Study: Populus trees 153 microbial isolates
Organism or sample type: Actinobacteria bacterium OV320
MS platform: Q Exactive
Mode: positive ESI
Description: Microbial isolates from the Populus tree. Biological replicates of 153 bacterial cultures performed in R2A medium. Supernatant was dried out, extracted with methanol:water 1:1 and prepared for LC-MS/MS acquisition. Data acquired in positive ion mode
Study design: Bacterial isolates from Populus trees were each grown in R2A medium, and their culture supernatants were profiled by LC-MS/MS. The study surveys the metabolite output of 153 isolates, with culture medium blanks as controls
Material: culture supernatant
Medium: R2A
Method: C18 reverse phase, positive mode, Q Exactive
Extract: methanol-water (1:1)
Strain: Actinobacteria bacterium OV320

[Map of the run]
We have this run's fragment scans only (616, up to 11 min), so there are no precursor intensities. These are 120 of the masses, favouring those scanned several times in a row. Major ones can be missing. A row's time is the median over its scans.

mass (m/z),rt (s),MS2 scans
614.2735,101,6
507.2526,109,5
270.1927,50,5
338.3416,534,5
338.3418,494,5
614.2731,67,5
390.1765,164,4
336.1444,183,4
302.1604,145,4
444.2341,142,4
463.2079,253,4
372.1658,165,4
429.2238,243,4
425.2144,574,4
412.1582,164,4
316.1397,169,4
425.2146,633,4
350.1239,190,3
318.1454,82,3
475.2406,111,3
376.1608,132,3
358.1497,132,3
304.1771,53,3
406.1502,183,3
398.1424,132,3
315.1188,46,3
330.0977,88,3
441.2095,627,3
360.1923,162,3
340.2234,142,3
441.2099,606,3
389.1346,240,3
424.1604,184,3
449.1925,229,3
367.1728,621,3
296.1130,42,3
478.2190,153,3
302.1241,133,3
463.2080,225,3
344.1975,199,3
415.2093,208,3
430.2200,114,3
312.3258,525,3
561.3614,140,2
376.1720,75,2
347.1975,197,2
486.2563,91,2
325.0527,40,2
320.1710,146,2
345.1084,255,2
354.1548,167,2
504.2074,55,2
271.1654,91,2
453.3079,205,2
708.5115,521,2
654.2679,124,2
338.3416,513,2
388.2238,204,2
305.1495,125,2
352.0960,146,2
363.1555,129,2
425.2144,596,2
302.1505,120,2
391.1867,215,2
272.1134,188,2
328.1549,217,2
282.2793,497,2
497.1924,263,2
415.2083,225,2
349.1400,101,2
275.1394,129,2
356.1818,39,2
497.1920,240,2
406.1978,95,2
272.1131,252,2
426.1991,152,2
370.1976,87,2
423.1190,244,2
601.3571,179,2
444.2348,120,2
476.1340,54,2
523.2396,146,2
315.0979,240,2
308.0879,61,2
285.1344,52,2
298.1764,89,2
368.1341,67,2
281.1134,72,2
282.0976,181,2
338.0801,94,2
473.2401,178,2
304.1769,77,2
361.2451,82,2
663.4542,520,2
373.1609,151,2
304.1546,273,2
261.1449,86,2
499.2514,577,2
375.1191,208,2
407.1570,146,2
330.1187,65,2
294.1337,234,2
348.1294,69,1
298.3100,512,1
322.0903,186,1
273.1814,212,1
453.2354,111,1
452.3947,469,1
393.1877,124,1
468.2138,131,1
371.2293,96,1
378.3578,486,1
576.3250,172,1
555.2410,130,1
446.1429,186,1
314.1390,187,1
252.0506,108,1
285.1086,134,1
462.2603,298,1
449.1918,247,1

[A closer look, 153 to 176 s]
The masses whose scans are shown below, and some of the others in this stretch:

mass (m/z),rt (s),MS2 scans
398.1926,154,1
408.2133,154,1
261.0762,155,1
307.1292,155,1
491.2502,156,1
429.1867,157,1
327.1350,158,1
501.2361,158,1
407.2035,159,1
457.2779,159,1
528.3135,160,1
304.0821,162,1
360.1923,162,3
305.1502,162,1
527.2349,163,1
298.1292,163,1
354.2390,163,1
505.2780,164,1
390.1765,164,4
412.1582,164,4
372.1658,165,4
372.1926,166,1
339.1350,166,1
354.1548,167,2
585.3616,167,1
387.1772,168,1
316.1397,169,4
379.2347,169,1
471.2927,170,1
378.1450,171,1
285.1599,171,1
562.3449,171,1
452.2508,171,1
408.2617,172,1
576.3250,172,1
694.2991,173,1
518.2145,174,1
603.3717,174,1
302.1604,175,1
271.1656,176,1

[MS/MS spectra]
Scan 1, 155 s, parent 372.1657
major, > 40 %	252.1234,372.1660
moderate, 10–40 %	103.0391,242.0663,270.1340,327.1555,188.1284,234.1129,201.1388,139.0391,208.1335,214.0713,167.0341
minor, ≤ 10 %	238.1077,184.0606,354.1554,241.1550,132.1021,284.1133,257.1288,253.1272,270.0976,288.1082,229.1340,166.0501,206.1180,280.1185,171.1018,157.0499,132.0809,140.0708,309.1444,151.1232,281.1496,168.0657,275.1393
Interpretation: Ion formula probably C17H26NO8+. This scan alone may not settle the call. (p = 0.89).
Peak formulas, by exact mass: m/z 103.0391 C4H7O3+ | m/z 132.0809 C9H10N+ | m/z 132.1021 C6H14NO2+ | m/z 139.0391 C7H7O3+ | m/z 140.0708 C7H10NO2+ | m/z 157.0499 C7H9O4+ | m/z 166.0501 C8H8NO3+ | m/z 167.0341 C8H7O4+ | m/z 171.1018 C9H15O3+ | m/z 184.0606 C8H10NO4+ | m/z 188.1284 C9H18NO3+ | m/z 206.1180 C12H16NO2+ | m/z 208.1335 C12H18NO2+ | m/z 214.0713 C9H12NO5+ | m/z 234.1129 C13H16NO3+ | m/z 238.1077 C12H16NO4+ | m/z 242.0663 C10H12NO6+ | m/z 252.1234 C13H18NO4+ | m/z 270.0976 C12H16NO6+ | m/z 270.1340 C13H20NO5+ | m/z 280.1185 C14H18NO5+ | m/z 284.1133 C13H18NO6+ | m/z 288.1082 C12H18NO7+ | m/z 354.1554 C17H24NO7+ | m/z 372.1660 precursor

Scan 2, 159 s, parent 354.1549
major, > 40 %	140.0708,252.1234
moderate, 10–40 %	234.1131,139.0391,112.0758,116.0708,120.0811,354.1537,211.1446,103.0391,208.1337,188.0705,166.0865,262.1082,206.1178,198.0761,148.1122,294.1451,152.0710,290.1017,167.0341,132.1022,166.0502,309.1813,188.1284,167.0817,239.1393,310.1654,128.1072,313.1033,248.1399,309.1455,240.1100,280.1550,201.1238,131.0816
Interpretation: Ion formula C17H24NO7+; adduct and structure open. (p = 0.99).
Peak formulas, by exact mass: m/z 103.0391 C4H7O3+ | m/z 112.0758 C6H10NO+ | m/z 116.0708 C5H10NO2+ | m/z 120.0811 C8H10N+ | m/z 128.1072 C7H14NO+ | m/z 132.1022 C6H14NO2+ | m/z 139.0391 C7H7O3+ | m/z 140.0708 C7H10NO2+ | m/z 148.1122 C10H14N+ | m/z 152.0710 C8H10NO2+ | m/z 166.0502 C8H8NO3+ | m/z 166.0865 C9H12NO2+ | m/z 167.0341 C8H7O4+ | m/z 188.0705 C11H10NO2+ | m/z 188.1284 C9H18NO3+ | m/z 198.0761 C9H12NO4+ | m/z 206.1178 C12H16NO2+ | m/z 208.1337 C12H18NO2+ | m/z 234.1131 C13H16NO3+ | m/z 248.1399 C15H20O3+• | m/z 252.1234 C13H18NO4+ | m/z 262.1082 C14H16NO4+ | m/z 280.1550 C15H22NO4+ | m/z 290.1017 C15H16NO5+ | m/z 294.1451 C16H22O5+• | m/z 310.1654 C16H24NO5+ | m/z 354.1537 precursor

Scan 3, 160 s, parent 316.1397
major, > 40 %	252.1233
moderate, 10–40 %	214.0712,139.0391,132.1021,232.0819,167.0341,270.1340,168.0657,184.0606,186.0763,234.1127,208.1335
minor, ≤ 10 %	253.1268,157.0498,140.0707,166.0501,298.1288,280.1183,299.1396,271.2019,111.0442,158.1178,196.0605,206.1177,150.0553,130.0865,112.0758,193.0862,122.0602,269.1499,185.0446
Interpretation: Ion C14H22NO7+, likely [M+H]+ of C14H21NO7; structure open. (p = 0.98). Class: Carboxylic acids and derivatives.
Peak formulas, by exact mass: m/z 132.1021 C6H14NO2+ | m/z 139.0391 C7H7O3+ | m/z 140.0707 C7H10NO2+ | m/z 157.0498 C7H9O4+ | m/z 166.0501 C8H8NO3+ | m/z 167.0341 C8H7O4+ | m/z 168.0657 C8H10NO3+ | m/z 184.0606 C8H10NO4+ | m/z 186.0763 C8H12NO4+ | m/z 208.1335 C12H18NO2+ | m/z 214.0712 C9H12NO5+ | m/z 232.0819 C9H14NO6+ | m/z 234.1127 C13H16NO3+ | m/z 252.1233 C13H18NO4+ | m/z 270.1340 C13H20NO5+ | m/z 280.1183 C14H18NO5+ | m/z 298.1288 C14H20NO6+

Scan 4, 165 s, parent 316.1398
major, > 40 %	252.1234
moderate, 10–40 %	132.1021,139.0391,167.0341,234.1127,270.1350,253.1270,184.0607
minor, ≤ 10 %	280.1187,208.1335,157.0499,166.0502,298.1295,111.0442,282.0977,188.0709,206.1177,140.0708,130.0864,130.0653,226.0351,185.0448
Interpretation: Ion C14H22NO7+, likely [M+H]+ of C14H21NO7; structure open. (p = 0.97). Class: Carboxylic acids and derivatives.
Peak formulas, by exact mass: m/z 111.0442 C6H7O2+ | m/z 132.1021 C6H14NO2+ | m/z 139.0391 C7H7O3+ | m/z 157.0499 C7H9O4+ | m/z 166.0502 C8H8NO3+ | m/z 167.0341 C8H7O4+ | m/z 184.0607 C8H10NO4+ | m/z 208.1335 C12H18NO2+ | m/z 234.1127 C13H16NO3+ | m/z 252.1234 C13H18NO4+ | m/z 270.1350 C13H20NO5+ | m/z 280.1187 C14H18NO5+ | m/z 298.1295 C14H20NO6+

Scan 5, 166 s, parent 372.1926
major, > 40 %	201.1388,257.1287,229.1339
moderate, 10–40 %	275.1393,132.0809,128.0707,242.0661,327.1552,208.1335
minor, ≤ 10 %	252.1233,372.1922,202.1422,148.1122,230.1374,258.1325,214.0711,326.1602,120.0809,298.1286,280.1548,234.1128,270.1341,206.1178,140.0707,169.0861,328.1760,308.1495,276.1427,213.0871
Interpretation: Ion C20H26N3O4+, likely [M+H]+ of C20H25N3O4; structure open. (p = 0.96). Class: Carboxylic acids and derivatives.
Peak formulas, by exact mass: m/z 128.0707 C6H10NO2+ | m/z 132.0809 C9H10N+ | m/z 148.1122 C10H14N+ | m/z 201.1388 C13H17N2+ | m/z 208.1335 C12H18NO2+ | m/z 229.1339 C14H17N2O+ | m/z 252.1233 C13H18NO4+ | m/z 257.1287 C15H17N2O2+ | m/z 275.1393 C15H19N2O3+ | m/z 372.1922 precursor

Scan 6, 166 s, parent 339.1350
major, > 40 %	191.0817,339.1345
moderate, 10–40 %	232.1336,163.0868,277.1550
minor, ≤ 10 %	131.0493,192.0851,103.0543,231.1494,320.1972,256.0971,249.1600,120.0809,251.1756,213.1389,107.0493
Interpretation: Ion C19H19N2O4+, likely [M+H]+ of C19H18N2O4; structure open. This scan alone may not settle the call. (p = 0.75).
Peak formulas, by exact mass: m/z 103.0543 C8H7+ | m/z 131.0493 C9H7O+ | m/z 163.0868 C9H11N2O+ | m/z 191.0817 C10H11N2O2+ | m/z 339.1345 precursor

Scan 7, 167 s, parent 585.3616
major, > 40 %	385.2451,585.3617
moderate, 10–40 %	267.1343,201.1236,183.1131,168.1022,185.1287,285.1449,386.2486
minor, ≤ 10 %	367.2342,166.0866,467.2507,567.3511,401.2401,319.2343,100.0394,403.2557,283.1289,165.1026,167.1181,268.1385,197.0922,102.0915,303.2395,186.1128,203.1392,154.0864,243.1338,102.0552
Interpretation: Putatively dehydroxynocardamine (C27H48N6O8, [M+H]+): O=C1CCC(=O)NCCCCCN(O)C(=O)CCC(=O)NCCCCCN(O)C(=O)CCC(=O)NCCCCCN1.
Peak formulas, by exact mass: m/z 100.0394 C4H6NO2+ | m/z 102.0915 C5H12NO+ | m/z 154.0864 C8H12NO2+ | m/z 165.1026 C9H13N2O+ | m/z 166.0866 C9H12NO2+ | m/z 167.1181 C9H15N2O+ | m/z 168.1022 C9H14NO2+ | m/z 183.1131 C9H15N2O2+ | m/z 185.1287 C9H17N2O2+ | m/z 186.1128 C9H16NO3+ | m/z 201.1236 C9H17N2O3+ | m/z 203.1392 C9H19N2O3+ | m/z 303.2395 C14H31N4O3+ | m/z 319.2343 C14H31N4O4+ | m/z 385.2451 C18H33N4O5+ | m/z 401.2401 C18H33N4O6+ | m/z 403.2557 C18H35N4O6+ | m/z 467.2507 C22H35N4O7+ | m/z 585.3617 precursor

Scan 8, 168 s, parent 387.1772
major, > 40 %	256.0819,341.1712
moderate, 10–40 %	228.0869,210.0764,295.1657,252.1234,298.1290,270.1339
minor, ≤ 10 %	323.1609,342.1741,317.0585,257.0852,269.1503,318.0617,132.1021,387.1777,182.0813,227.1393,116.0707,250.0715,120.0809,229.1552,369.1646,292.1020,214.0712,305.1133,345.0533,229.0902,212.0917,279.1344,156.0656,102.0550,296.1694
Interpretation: Ion C17H27N2O8+, likely [M+H]+ of C17H26N2O8; structure open. (p = 0.97). Class: Carboxylic acids and derivatives.
Peak formulas, by exact mass: m/z 132.1021 C6H14NO2+ | m/z 210.0764 C10H12NO4+ | m/z 228.0869 C10H14NO5+ | m/z 252.1234 C13H18NO4+ | m/z 256.0819 C11H14NO6+ | m/z 269.1503 C13H21N2O4+ | m/z 270.1339 C13H20NO5+ | m/z 295.1657 C15H23N2O4+ | m/z 298.1290 C14H20NO6+ | m/z 323.1609 C16H23N2O5+ | m/z 341.1712 C16H25N2O6+ | m/z 387.1777 precursor

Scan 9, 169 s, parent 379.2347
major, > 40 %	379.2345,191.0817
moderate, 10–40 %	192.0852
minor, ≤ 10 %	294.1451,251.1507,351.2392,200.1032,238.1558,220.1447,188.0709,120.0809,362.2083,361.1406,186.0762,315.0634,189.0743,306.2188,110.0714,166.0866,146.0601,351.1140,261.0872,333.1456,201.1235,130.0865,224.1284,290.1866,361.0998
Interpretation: Ion C19H31N4O4+, likely [M+H]+ of C19H30N4O4; structure open. (p = 0.71).
Peak formulas, by exact mass: m/z 120.0809 C8H10N+ | m/z 188.0709 C11H10NO2+ | m/z 191.0817 C10H11N2O2+ | m/z 200.1032 C8H14N3O3+ | m/z 220.1447 C12H18N3O+ | m/z 238.1558 C12H20N3O2+ | m/z 251.1507 C12H19N4O2+ | m/z 294.1451 C14H20N3O4+ | m/z 351.2392 C18H31N4O3+ | m/z 362.2083 C19H28N3O4+ | m/z 379.2345 precursor

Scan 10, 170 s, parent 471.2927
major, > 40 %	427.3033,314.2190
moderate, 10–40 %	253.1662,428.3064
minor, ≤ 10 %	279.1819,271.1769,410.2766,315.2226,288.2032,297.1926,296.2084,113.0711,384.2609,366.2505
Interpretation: Precursor loses CO2 to 427.3033. No formula scored well. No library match.

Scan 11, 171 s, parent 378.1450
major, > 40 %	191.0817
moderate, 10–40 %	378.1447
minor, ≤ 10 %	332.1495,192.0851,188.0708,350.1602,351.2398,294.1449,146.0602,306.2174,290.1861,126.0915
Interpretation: Ion formula probably C21H20N3O4+. (p = 0.61).
Peak formulas, by exact mass: m/z 188.0708 C11H10NO2+ | m/z 191.0817 C10H11N2O2+ | m/z 378.1447 precursor

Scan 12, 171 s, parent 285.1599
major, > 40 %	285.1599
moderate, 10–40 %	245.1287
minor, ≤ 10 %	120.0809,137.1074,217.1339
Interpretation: Ion formula C17H21N2O2+; adduct and structure open. (p = 1.00).
Peak formulas, by exact mass: m/z 120.0809 C8H10N+ | m/z 137.1074 C8H13N2+ | m/z 245.1287 C14H17N2O2+ | m/z 285.1599 precursor

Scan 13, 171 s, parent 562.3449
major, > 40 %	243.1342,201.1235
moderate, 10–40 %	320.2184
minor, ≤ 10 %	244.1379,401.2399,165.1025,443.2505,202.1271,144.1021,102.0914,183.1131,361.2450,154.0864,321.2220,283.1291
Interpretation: Likely CC(=O)N(O)CCCCCNC(=O)CCC(=O)N(O)CCCCCNC(=O)CCC(=O)N(O)CCCCCO (C25H47N5O9, [M+H]+). (p = 0.74). Class: Fatty Acyls.
Peak formulas, by exact mass: m/z 165.1025 C9H13N2O+ | m/z 201.1235 C9H17N2O3+ (*CC(=O)NCCCCCN(O)C(C)=O) | m/z 243.1342 C11H19N2O4+ | m/z 320.2184 C14H30N3O5+ | m/z 401.2399 C18H33N4O6+ (*CC(=O)NCCCCCN(O)C(=O)CCC(=O)NCCCCCN(O)C(C)=O) | m/z 443.2505 C20H35N4O7+
Ranked candidates for C25H47N5O9 [M+H]+: CC(=O)N(O)CCCCCNC(=O)CCC(=O)N(O)CCCCCNC(=O)CCC(=O)N(O)CCCCCO: 74% | something else: 26%

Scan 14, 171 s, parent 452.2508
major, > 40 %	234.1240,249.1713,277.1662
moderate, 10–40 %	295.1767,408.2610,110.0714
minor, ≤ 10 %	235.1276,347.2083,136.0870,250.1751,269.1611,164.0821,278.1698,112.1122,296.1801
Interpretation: Ion formula probably C21H34N5O6+. (p = 0.60).
Peak formulas, by exact mass: m/z 110.0714 C5H8N3+ | m/z 136.0870 C7H10N3+ | m/z 164.0821 C8H10N3O+ | m/z 234.1240 C12H16N3O2+ | m/z 249.1713 C13H21N4O+ | m/z 269.1611 C12H21N4O3+ | m/z 295.1767 C14H23N4O3+ | m/z 347.2083 C18H27N4O3+ | m/z 408.2610 C20H34N5O4+

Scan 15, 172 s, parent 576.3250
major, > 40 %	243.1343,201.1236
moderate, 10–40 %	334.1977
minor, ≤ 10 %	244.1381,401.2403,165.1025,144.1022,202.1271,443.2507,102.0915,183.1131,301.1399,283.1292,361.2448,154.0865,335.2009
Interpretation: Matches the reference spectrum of MFO-1. Formula C25H45N5O10, ion [M+H]+, structure CC(=O)N(O)CCCCCN=C(O)CCC(=O)N(O)CCCCCN=C(O)CCC(=O)N(O)CCCCC(=O)O.
Peak formulas, by exact mass: m/z 102.0915 C5H12NO+ | m/z 144.1022 C7H14NO2+ (*CCCCCN(O)C(C)=O) | m/z 154.0865 C8H12NO2+ | m/z 165.1025 C9H13N2O+ | m/z 183.1131 C9H15N2O2+ | m/z 201.1236 C9H17N2O3+ (*CC(O)=NCCCCCN(O)C(C)=O) | m/z 243.1343 C11H19N2O4+ (*C(=O)CCC(O)=NCCCCCN(O)C(C)=O) | m/z 283.1292 C13H19N2O5+ | m/z 301.1399 C13H21N2O6+ | m/z 334.1977 C14H28N3O6+ (*N(O)CCCCCN=C(O)CCC(=O)N(O)CCCCC(=O)O) | m/z 361.2448 C16H33N4O5+ | m/z 443.2507 C20H35N4O7+

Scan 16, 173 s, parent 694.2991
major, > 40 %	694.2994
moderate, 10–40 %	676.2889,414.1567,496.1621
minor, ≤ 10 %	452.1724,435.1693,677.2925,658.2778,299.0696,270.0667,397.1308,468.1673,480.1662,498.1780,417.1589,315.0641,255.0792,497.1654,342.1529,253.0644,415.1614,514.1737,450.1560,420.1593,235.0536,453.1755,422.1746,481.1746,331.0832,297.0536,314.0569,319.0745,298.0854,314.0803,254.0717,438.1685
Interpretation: Precursor loses H2O to 676.2889, 2 H2O to 658.2778. Ranked ion formulas (unconfirmed): C39H45NNaO9+, score 0.17. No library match.

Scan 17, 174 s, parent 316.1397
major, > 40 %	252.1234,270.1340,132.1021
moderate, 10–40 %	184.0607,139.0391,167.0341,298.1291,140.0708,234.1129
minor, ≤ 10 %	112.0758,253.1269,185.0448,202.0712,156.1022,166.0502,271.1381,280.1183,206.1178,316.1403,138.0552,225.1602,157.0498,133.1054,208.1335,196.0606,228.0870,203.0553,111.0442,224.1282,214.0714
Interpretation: Ion C14H22NO7+, likely [M+H]+ of C14H21NO7; structure open. (p = 0.90). Class: Carboxylic acids and derivatives.
Peak formulas, by exact mass: m/z 112.0758 C6H10NO+ | m/z 132.1021 C6H14NO2+ | m/z 139.0391 C7H7O3+ | m/z 140.0708 C7H10NO2+ | m/z 156.1022 C8H14NO2+ | m/z 166.0502 C8H8NO3+ | m/z 167.0341 C8H7O4+ | m/z 184.0607 C8H10NO4+ | m/z 185.0448 C8H9O5+ | m/z 202.0712 C8H12NO5+ | m/z 206.1178 C12H16NO2+ | m/z 234.1129 C13H16NO3+ | m/z 252.1234 C13H18NO4+ | m/z 270.1340 C13H20NO5+ | m/z 280.1183 C14H18NO5+ | m/z 298.1291 C14H20NO6+ | m/z 316.1403 precursor

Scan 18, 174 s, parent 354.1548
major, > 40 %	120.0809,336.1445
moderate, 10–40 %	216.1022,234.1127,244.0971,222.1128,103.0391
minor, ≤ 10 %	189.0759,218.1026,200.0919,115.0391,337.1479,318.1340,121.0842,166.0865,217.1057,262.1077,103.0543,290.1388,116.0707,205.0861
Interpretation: Ion C17H24NO7+, likely [M+H]+ of C17H23NO7; structure open. (p = 1.00).
Peak formulas, by exact mass: m/z 103.0391 C4H7O3+ | m/z 115.0391 C5H7O3+ | m/z 120.0809 C8H10N+ | m/z 189.0759 C8H13O5+ | m/z 200.0919 C9H14NO4+ | m/z 216.1022 C13H14NO2+ | m/z 218.1026 C9H16NO5+ | m/z 222.1128 C12H16NO3+ | m/z 234.1127 C13H16NO3+ | m/z 244.0971 C14H14NO3+ | m/z 318.1340 C17H20NO5+ | m/z 336.1445 C17H22NO6+

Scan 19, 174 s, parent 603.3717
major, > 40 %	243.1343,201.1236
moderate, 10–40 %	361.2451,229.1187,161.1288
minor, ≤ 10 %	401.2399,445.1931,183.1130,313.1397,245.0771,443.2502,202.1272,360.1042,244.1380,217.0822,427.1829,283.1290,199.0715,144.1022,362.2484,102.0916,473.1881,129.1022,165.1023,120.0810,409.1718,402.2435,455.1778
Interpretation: Likely CC(=O)NCCCCCN(O)C(=O)CCC(=O)NCCCCCN(O)C(=O)CCC(=O)NCCCCCN(O)C(C)=O or a close isomer (C27H50N6O9, [M+H]+). (p = 0.71). Class: Fatty Acyls.
Peak formulas, by exact mass: m/z 161.1288 C7H17N2O2+ | m/z 183.1130 C9H15N2O2+ | m/z 199.0715 C8H11N2O4+ | m/z 201.1236 C9H17N2O3+ | m/z 360.1042 C13H18N3O9+ | m/z 361.2451 C16H33N4O5+ | m/z 401.2399 C18H33N4O6+ | m/z 443.2502 C20H35N4O7+ | m/z 445.1931 C18H29N4O9+
Ranked candidates for C27H50N6O9 [M+H]+: CC(=O)NCCCCCN(O)C(=O)CCC(=O)NCCCCCN(O)C(=O)CCC(=O)NCCCCCN(O)C(C)=O: 18% | something else: 82%

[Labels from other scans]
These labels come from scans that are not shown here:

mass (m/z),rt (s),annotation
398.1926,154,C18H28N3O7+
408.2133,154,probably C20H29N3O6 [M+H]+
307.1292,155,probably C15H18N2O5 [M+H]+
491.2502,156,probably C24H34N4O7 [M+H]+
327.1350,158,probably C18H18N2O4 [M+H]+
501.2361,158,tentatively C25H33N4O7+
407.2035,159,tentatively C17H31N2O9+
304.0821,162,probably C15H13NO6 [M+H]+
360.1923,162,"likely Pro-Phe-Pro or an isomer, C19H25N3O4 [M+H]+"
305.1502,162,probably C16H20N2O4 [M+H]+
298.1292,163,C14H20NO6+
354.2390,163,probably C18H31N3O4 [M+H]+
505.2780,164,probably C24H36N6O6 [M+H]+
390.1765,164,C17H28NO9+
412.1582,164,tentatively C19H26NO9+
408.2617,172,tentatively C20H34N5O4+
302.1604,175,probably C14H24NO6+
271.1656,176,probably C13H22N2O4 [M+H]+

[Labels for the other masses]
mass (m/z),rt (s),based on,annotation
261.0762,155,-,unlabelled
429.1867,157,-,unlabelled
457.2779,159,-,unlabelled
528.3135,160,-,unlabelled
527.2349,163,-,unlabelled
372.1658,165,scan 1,tentatively C17H26NO8+
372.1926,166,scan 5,probably C20H25N3O4 [M+H]+
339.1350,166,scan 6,probably C19H18N2O4 [M+H]+
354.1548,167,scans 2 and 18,probably C17H23NO7 [M+H]+
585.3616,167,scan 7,"putatively dehydroxynocardamine, C27H48N6O8 [M+H]+"
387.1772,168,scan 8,probably C17H26N2O8 [M+H]+
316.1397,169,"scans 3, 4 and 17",probably C14H21NO7 [M+H]+
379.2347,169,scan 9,probably C19H30N4O4 [M+H]+
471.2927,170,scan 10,unlabelled
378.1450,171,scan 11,tentatively C21H20N3O4+
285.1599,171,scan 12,C17H21N2O2+
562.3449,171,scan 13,"likely CC(=O)N(O)CCCCCNC(=O)CCC(=O)N(O)CCCCCNC(=O)CCC(=O)N(O)CCCCCO, C25H47N5O9 [M+H]+"
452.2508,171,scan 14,tentatively C21H34N5O6+
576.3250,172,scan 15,"putatively MFO-1, C25H45N5O10 [M+H]+"
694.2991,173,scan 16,unlabelled
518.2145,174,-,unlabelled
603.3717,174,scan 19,"likely CC(=O)NCCCCCN(O)C(=O)CCC(=O)NCCCCCN(O)C(=O)CCC(=O)NCCCCCN(O)C(C)=O or an isomer, C27H50N6O9 [M+H]+"